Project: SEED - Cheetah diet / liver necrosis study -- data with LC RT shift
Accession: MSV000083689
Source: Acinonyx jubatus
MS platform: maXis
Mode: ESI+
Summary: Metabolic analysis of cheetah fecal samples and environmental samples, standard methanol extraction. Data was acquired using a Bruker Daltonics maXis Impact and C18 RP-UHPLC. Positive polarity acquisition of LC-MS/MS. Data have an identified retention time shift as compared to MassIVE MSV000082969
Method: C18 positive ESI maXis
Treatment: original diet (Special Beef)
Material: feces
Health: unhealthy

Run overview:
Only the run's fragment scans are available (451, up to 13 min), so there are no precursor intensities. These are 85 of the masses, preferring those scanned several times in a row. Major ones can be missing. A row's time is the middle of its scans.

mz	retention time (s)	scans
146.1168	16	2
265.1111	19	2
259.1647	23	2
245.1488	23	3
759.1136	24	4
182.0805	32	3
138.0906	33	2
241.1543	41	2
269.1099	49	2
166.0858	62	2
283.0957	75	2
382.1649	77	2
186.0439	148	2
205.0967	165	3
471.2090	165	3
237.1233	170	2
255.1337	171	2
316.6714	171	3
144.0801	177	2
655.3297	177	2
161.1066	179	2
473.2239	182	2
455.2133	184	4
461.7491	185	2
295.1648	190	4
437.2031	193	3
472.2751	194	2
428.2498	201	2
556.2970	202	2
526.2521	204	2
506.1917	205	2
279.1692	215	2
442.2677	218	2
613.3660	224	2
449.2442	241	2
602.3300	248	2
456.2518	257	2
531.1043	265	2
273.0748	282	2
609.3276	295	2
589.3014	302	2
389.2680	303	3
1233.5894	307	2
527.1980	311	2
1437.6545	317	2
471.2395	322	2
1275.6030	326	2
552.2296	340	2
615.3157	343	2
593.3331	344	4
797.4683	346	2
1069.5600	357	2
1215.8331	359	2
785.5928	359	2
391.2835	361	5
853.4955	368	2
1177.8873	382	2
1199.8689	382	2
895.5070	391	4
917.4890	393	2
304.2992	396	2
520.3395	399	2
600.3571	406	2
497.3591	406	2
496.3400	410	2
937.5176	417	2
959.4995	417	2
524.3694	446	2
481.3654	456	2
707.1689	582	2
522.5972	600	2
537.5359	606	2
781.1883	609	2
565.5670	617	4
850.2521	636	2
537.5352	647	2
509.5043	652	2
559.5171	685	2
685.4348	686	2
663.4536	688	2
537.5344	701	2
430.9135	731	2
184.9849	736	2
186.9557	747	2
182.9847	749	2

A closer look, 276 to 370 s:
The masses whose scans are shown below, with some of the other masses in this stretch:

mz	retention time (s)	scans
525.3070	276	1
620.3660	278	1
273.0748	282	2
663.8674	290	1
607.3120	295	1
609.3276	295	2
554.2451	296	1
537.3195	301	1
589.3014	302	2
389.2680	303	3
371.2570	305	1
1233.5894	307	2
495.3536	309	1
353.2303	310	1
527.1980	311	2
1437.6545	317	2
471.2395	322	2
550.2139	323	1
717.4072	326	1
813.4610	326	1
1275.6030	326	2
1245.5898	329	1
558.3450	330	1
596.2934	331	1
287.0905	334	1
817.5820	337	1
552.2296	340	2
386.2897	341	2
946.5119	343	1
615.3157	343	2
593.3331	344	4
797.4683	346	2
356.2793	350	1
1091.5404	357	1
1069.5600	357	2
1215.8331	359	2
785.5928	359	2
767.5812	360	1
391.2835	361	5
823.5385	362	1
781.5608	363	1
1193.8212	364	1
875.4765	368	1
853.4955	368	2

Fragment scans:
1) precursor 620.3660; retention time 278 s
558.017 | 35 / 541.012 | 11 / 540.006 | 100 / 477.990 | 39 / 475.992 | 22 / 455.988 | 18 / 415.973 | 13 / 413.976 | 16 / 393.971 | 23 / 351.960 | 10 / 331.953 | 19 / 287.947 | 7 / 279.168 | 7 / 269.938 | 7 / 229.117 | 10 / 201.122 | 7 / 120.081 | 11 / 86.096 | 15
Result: Composition C31H50N5O8+; not identified further. This scan alone may not settle the call. Much of the strong signal is not assigned to this ion.

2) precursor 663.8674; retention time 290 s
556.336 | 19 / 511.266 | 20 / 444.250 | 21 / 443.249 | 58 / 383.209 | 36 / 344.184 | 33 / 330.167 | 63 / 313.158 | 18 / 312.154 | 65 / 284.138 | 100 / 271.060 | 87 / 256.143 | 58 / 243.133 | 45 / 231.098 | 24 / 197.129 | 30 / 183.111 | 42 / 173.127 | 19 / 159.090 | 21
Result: Fragments with one fitting formula: 159.090 C10H11N2+.

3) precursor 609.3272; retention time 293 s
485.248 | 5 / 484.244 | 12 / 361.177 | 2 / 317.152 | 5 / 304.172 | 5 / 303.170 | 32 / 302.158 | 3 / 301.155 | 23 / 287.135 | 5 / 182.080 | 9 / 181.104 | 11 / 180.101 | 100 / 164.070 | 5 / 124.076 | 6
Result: Likely formula C33H44N4O7 ([M+H]+, ion C33H45N4O7+). Confidence 0.85.
Peaks: 317.152 = C22H21O2+ | 303.170 = C17H23N2O3+ | 301.155 = C17H21N2O3+ | 182.080 = C9H12NO3+ | 180.101 = C10H14NO2+ | 164.070 = C9H10NO2+ | 124.076 = C7H10NO+

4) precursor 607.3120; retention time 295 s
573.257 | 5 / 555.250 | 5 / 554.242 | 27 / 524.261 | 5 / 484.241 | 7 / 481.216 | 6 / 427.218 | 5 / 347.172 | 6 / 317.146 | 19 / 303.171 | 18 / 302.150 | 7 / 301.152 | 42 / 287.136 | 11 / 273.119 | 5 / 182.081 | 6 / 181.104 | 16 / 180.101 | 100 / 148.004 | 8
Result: Likely formula C33H42N4O7 ([M+H]+, ion C33H43N4O7+). Confidence 0.73. Class: Tetrapyrroles and derivatives.
Peaks: 524.261 = C30H38NO7+ (loss of C3H5N3) | 484.241 = C26H34N3O6+ (loss of C7H9NO) | 481.216 = C28H33O7+ (loss of C5H10N4) | 301.152 = C17H21N2O3+ | 287.136 = C16H19N2O3+ | 273.119 = C10H17N4O5+ | 182.081 = C9H12NO3+ | 180.101 = C10H14NO2+

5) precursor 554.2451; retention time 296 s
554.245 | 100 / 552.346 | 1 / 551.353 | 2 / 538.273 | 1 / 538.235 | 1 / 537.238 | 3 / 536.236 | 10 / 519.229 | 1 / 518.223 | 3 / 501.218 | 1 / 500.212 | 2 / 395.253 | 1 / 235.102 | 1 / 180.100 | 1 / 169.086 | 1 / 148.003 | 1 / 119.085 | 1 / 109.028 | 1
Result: Precursor loses 2 H2O to 518.223, 3 H2O to 500.212. Fragments with one fitting formula: 119.085 C9H11+.

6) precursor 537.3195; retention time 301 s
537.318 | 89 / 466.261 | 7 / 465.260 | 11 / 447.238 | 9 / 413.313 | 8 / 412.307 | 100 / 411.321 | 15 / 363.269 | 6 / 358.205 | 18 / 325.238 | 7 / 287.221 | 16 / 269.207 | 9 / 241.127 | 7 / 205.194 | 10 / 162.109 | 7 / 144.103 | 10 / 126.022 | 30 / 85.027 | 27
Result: Likely formula C25H48N2O8S ([M+H]+, ion C25H49N2O8S+). Confidence 0.88. Class: Fatty Acyls. This scan alone may not settle the call.
Peaks: 537.318 = precursor | 466.261 = C25H40NO5S+ | 465.260 = C21H41N2O7S+ (loss of C4H8O) | 447.238 = C22H39O7S+ (loss of C3H10N2O) | 412.307 = C23H42NO5+ (loss of C2H7NO3S) | 411.321 = C23H43N2O4+ (loss of C2H6O4S) | 363.269 = C23H39OS+ | 358.205 = C18H32NO4S+ (loss of C7H17NO4) | 325.238 = C19H33O4+ | 287.221 = C16H31O4+ | 241.127 = C9H21O7+ | 205.194 = C15H25+ | 126.022 = C2H8NO3S+ | 85.027 = C4H5O2+
Chance of each structure for C25H48N2O8S [M+H]+: C[N+](C)(C)CC(CC(=O)[O-])OC(=O)CCCCCCCCCCCCCCC(=O)NCCS(=O)(=O)O (in silico): 0.18 | something else: 0.82

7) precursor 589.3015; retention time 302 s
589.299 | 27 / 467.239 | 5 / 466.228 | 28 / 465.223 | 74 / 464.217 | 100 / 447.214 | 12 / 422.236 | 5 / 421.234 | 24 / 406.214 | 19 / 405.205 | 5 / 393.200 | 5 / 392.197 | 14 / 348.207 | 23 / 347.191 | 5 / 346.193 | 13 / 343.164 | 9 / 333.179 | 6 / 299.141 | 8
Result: Likely formula C33H40N4O6 ([M+H]+, ion C33H41N4O6+). Confidence 0.87.
Peaks: 589.299 = precursor | 465.223 = C28H33O6+ (loss of C5H8N4) | 447.214 = C28H31O5+ (loss of C5H10N4O) | 405.205 = C26H29O4+ (loss of C7H12N4O2) | 348.207 = C22H26N3O+ | 347.191 = C14H27N4O6+ | 346.193 = C24H26O2+• | 343.164 = C19H23N2O4+ | 333.179 = C18H25N2O4+ | 299.141 = C22H19O+
Chance of each structure for C33H40N4O6 [M+H]+: CC=C1C(=CC2=NC(=Cc3[nH]c(CC4NC(=O)C(CC)=C4C)c(C)c3CCC(=O)O)C(CCC(=O)O)=C2C)NC(=O)C1C (in silico): 0.13 | something else: 0.87

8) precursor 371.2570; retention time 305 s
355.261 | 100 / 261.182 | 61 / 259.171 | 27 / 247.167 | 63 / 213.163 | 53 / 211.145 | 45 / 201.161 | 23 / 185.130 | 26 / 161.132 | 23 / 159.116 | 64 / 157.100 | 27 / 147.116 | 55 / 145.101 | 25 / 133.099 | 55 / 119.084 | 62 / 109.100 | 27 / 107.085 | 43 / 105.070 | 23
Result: Composition C24H35O3+; not identified further. Confidence 1.00. Class: Steroids and steroid derivatives.
Peaks: 261.182 = C17H25O2+ (loss of C7H10O) | 247.167 = C16H23O2+ (loss of C8H12O) | 213.163 = C16H21+ (loss of C8H14O3) | 161.132 = C12H17+ | 159.116 = C12H15+ | 157.100 = C12H13+ | 147.116 = C11H15+ | 145.101 = C11H13+ | 133.099 = C10H13+ | 119.084 = C9H11+ | 109.100 = C8H13+ | 107.085 = C8H11+ | 105.070 = C8H9+

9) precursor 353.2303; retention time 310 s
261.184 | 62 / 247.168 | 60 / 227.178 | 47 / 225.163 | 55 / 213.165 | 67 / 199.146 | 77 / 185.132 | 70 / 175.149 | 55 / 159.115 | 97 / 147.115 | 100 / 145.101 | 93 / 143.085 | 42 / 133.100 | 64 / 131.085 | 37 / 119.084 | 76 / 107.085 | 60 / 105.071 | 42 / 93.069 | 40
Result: Ion formula probably C18H34NaO5+. This scan alone may not settle the call. Confidence 0.57.
Peaks: 261.184 = C17H25O2+ | 225.163 = C17H21+ | 199.146 = C15H19+ | 185.132 = C14H17+ | 175.149 = C13H19+ | 159.115 = C12H15+ | 147.115 = C11H15+ | 145.101 = C11H13+ | 143.085 = C11H11+ | 133.100 = C10H13+ | 131.085 = C10H11+ | 119.084 = C9H11+ | 107.085 = C8H11+ | 105.071 = C8H9+ | 93.069 = C7H9+

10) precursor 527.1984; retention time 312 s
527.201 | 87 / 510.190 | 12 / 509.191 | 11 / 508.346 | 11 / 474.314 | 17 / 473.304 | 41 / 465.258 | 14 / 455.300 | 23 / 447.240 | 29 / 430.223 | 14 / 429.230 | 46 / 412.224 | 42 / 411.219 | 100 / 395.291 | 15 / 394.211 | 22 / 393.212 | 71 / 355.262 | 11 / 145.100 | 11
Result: Precursor loses SO3 to 447.240. Formula candidates: C31H31N2O4S+, score 0.35.

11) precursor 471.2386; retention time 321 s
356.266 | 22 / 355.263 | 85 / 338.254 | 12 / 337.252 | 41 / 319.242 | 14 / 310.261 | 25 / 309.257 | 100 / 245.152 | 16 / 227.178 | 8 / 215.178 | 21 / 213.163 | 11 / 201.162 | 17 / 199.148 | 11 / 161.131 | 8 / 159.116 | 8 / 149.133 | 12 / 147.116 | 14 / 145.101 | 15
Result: Likely formula C24H38O7S ([M+H]+, ion C24H39O7S+). Confidence 0.85. Class: Steroids and steroid derivatives.
Peaks: 355.263 = C21H39O2S+ (loss of C3O5) | 319.242 = C21H35S+ (loss of C3H4O7) | 309.257 = C23H33+ | 245.152 = C16H21O2+ | 227.178 = C17H23+ | 215.178 = C16H23+ | 213.163 = C16H21+ | 201.162 = C15H21+ | 199.148 = C15H19+ | 161.131 = C12H17+ | 159.116 = C12H15+ | 149.133 = C11H17+ | 147.116 = C11H15+ | 145.101 = C11H13+
Chance of each structure for C24H38O7S [M+H]+: CC(CCC(=O)O)C1CCC2C3CCC4CC(OS(=O)(=O)O)CCC4(C)C3CC(=O)C12C (in silico): 0.13 | something else: 0.87

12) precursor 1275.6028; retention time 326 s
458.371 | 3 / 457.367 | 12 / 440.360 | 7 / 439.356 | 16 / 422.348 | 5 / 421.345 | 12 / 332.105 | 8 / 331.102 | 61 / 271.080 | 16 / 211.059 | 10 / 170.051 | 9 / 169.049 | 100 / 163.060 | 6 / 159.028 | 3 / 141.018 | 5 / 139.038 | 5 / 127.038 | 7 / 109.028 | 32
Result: [M+H]+ of C61H94O28; probably Soyasaponin Af, CC(=O)OCC1OC(OC2C(O)COC(OC3C(O)C(C)(C)CC4C5=CCC6C7(C)CCC(OC8OC(C(=O)O)C(O)C(O)C8OC8OC(CO)C(O)C(O)C8O)C(C)(CO)C7CCC6(C)C5(C)CCC43C)C2O)C(OC(C)=O)C(OC(C)=O)C1OC(C)=O or a near isomer. Confidence 0.78.
Peaks: 457.367 = C30H49O3+ | 439.356 = C30H47O2+ | 421.345 = C30H45O+ | 331.102 = C14H19O9+ | 271.080 = C12H15O7+ | 211.059 = C10H11O5+ | 169.049 = C8H9O4+ | 163.060 = C6H11O5+ | 141.018 = C6H5O4+ | 139.038 = C7H7O3+ | 127.038 = C6H7O3+ | 109.028 = C6H5O2+

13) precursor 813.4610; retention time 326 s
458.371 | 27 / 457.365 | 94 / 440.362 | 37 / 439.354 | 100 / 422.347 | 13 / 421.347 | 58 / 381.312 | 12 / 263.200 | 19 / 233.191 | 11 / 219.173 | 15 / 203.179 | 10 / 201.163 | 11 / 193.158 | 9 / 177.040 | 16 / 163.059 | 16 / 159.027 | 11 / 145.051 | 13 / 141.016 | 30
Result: [M+H]+ of C42H68O15; a weak lead is Kudzusaponin SA1, CC1(C)CC2C3=CCC4C5(C)CCC(OC6OC(C(=O)O)C(O)C(O)C6OC6OC(CO)C(O)C(O)C6O)C(C)(CO)C5CCC4(C)C3(C)CCC2(C)C(O)C1O or something close to it. Confidence 0.52.
Peaks: 457.365 = C30H49O3+ | 440.362 = C30H48O2+• | 439.354 = C30H47O2+ | 381.312 = C27H41O+ | 263.200 = C17H27O2+ | 219.173 = C15H23O+ | 203.179 = C15H23+ | 201.163 = C15H21+ | 193.158 = C13H21O+ | 163.059 = C6H11O5+ | 159.027 = C6H7O5+ | 141.016 = C6H5O4+
Chance of each structure for C42H68O15 [M+H]+: Kudzusaponin SA1, CC1(C)CC2C3=CCC4C5(C)CCC(OC6OC(C(=O)O)C(O)C(O)C6OC6OC(CO)C(O)C(O)C6O)C(C)(CO)C5CCC4(C)C3(C)CCC2(C)C(O)C1O: 0.35 | CC1(CO)CCC2(CO)C(O)CC3(C)C(=CCC4C5(C)CCC(OC6OC(C(=O)O)C(O)C(OC7OC(CO)C(O)C(O)C7O)C6O)C(C)(C)C5CCC43C)C2C1: 0.04 | CC1(CO)CC(O)C2(C)CCC3(C)C(=CCC4C5(C)CCC(OC6OC(C(=O)O)C(O)C(O)C6OC6OC(CO)C(O)C(O)C6O)C(C)(CO)C5CCC43C)C2C1: 0.04 | something else: 0.57

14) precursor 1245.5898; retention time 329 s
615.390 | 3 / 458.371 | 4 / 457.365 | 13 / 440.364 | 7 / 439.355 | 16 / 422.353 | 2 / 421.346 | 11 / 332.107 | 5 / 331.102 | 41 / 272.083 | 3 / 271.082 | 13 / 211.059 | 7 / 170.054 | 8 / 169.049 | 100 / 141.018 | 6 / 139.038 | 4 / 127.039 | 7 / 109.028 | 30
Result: [M+H]+ of C60H92O27; a weak lead is Soyasaponin Ah, CC(=O)OCC1OC(OC2C(O)COC(OC3C(O)C(C)(C)CC4C5=CCC6C7(C)CCC(OC8OC(C(=O)O)C(O)C(O)C8OC8OCC(O)C(O)C8O)C(C)(CO)C7CCC6(C)C5(C)CCC43C)C2O)C(OC(C)=O)C(OC(C)=O)C1OC(C)=O or something close to it. Confidence 0.69. Class: Prenol lipids.
Peaks: 457.365 = C30H49O3+ | 439.355 = C30H47O2+ | 421.346 = C30H45O+ | 331.102 = C14H19O9+ | 271.082 = C12H15O7+ | 211.059 = C10H11O5+ | 169.049 = C8H9O4+ | 141.018 = C6H5O4+ | 139.038 = C7H7O3+ | 127.039 = C6H7O3+ | 109.028 = C6H5O2+

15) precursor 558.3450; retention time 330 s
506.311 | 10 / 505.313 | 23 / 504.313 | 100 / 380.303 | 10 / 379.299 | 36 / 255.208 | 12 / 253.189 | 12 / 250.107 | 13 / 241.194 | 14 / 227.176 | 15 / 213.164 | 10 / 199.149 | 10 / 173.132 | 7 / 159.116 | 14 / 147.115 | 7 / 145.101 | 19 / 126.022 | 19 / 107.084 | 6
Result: [M+H]+ of C29H51NO7S; a weak lead is CC(CCCC(C)C1CCC2C3C(O)CC4CC(O)CCC4(C)C3CC(O)C12C)C(=O)NCCS(=O)(=O)O or something close to it. Confidence 0.51. Class: Steroids and steroid derivatives.
Peaks: 506.311 = C25H48NO7S+ (loss of C4H4) | 504.313 = C29H46NO4S+ (loss of 3 H2O) | 255.208 = C19H27+ | 250.107 = C13H16NO4+ | 241.194 = C18H25+ | 213.164 = C16H21+ | 173.132 = C13H17+ | 159.116 = C12H15+ | 147.115 = C11H15+ | 145.101 = C11H13+ | 126.022 = C2H8NO3S+ | 107.084 = C8H11+
Chance of each structure for C29H51NO7S [M+H]+: CC(CCCC(C)C1CCC2C3C(O)CC4CC(O)CCC4(C)C3CC(O)C12C)C(=O)NCCS(=O)(=O)O: 0.27 | CC(CCCC(C)C1C(O)CC2C3C(O)CC4CC(O)CCC4(C)C3CCC21C)C(=O)NCCS(=O)(=O)O (in silico): 0.06 | CC(CCCC(C)C1CCC2C3C(O)CC4CC(O)CC(O)C4(C)C3CCC12C)C(=O)NCCS(=O)(=O)O: 0.05 | something else: 0.62

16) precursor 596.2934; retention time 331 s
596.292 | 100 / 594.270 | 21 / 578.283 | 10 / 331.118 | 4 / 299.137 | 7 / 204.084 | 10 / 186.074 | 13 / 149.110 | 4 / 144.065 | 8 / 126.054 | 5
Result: Precursor loses H2O to 578.283. Fragments with one fitting formula: 144.065 C6H10NO3+.

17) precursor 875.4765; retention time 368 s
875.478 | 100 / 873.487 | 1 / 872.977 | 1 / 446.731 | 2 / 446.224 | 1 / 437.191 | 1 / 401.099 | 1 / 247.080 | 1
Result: Likely formula C45H72O15 ([M+Na]+, ion C45H72NaO15+). Another ion of the same compound would help confirm this. Confidence 0.87.
Peaks: 875.478 = precursor | 247.080 = C10H15O7+

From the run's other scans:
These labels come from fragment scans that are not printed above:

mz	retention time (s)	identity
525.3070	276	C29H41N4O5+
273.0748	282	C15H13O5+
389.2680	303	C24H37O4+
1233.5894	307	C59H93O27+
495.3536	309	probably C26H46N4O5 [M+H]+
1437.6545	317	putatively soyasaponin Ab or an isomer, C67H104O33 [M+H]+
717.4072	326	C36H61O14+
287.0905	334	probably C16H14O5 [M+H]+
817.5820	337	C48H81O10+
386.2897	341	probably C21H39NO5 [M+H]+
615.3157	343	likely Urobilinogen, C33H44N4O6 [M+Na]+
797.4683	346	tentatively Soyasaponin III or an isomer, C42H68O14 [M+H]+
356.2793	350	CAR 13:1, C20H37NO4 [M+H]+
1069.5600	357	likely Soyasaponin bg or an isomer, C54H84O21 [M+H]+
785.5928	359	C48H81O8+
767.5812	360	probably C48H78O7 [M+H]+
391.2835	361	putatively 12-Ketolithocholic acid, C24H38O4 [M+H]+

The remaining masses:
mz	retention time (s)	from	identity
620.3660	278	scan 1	probably C31H50N5O8+ (the spectrum may be mixed)
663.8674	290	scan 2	unlabelled
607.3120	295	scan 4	probably C33H42N4O7 [M+H]+
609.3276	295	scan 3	probably C33H44N4O7 [M+H]+
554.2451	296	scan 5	unlabelled
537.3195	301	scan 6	probably C25H48N2O8S [M+H]+
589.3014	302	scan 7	probably C33H40N4O6 [M+H]+
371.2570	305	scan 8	C24H35O3+
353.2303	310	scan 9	tentatively C18H34NaO5+
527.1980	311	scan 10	unlabelled
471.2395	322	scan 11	probably C24H38O7S [M+H]+
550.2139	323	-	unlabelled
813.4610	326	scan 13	tentatively Kudzusaponin SA1 or an isomer, C42H68O15 [M+H]+
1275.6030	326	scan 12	likely Soyasaponin Af or an isomer, C61H94O28 [M+H]+
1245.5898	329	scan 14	tentatively Soyasaponin Ah or an isomer, C60H92O27 [M+H]+
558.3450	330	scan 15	tentatively CC(CCCC(C)C1CCC2C3C(O)CC4CC(O)CCC4(C)C3CC(O)C12C)C(=O)NCCS(=O)(=O)O or an isomer, C29H51NO7S [M+H]+
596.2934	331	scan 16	unlabelled
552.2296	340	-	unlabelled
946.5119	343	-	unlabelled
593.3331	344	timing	probably [M+H]+ of the molecule that gives 615.3157 (likely Urobilinogen)
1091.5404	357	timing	probably [M+Na]+ of the molecule that gives 1069.5600 (likely Soyasaponin bg or an isomer)
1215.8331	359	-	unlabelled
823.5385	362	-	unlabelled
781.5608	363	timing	probably [2M+H]+ of the molecule that gives 391.2835 (putatively 12-Ketolithocholic acid)
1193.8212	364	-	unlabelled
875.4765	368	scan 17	probably C45H72O15 [M+Na]+
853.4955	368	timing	probably [M+H]+ of the molecule that gives 875.4765 (C45H72O15)

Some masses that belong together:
- At 343 s, 2 masses probably come from one molecule, likely Urobilinogen (C33H44N4O6): 615.3157 [M+Na]+ and 593.3331 [M+H]+.
- At 357 s, 2 masses probably come from one molecule, likely Soyasaponin bg or an isomer (C54H84O21): 1069.5600 [M+H]+ and 1091.5404 [M+Na]+.
- At 361 s, 2 masses probably come from one molecule, putatively 12-Ketolithocholic acid (C24H38O4): 391.2835 [M+H]+ and 781.5608 [2M+H]+.
- At 368 s, 2 masses probably come from one molecule, C45H72O15: 875.4765 [M+Na]+ and 853.4955 [M+H]+.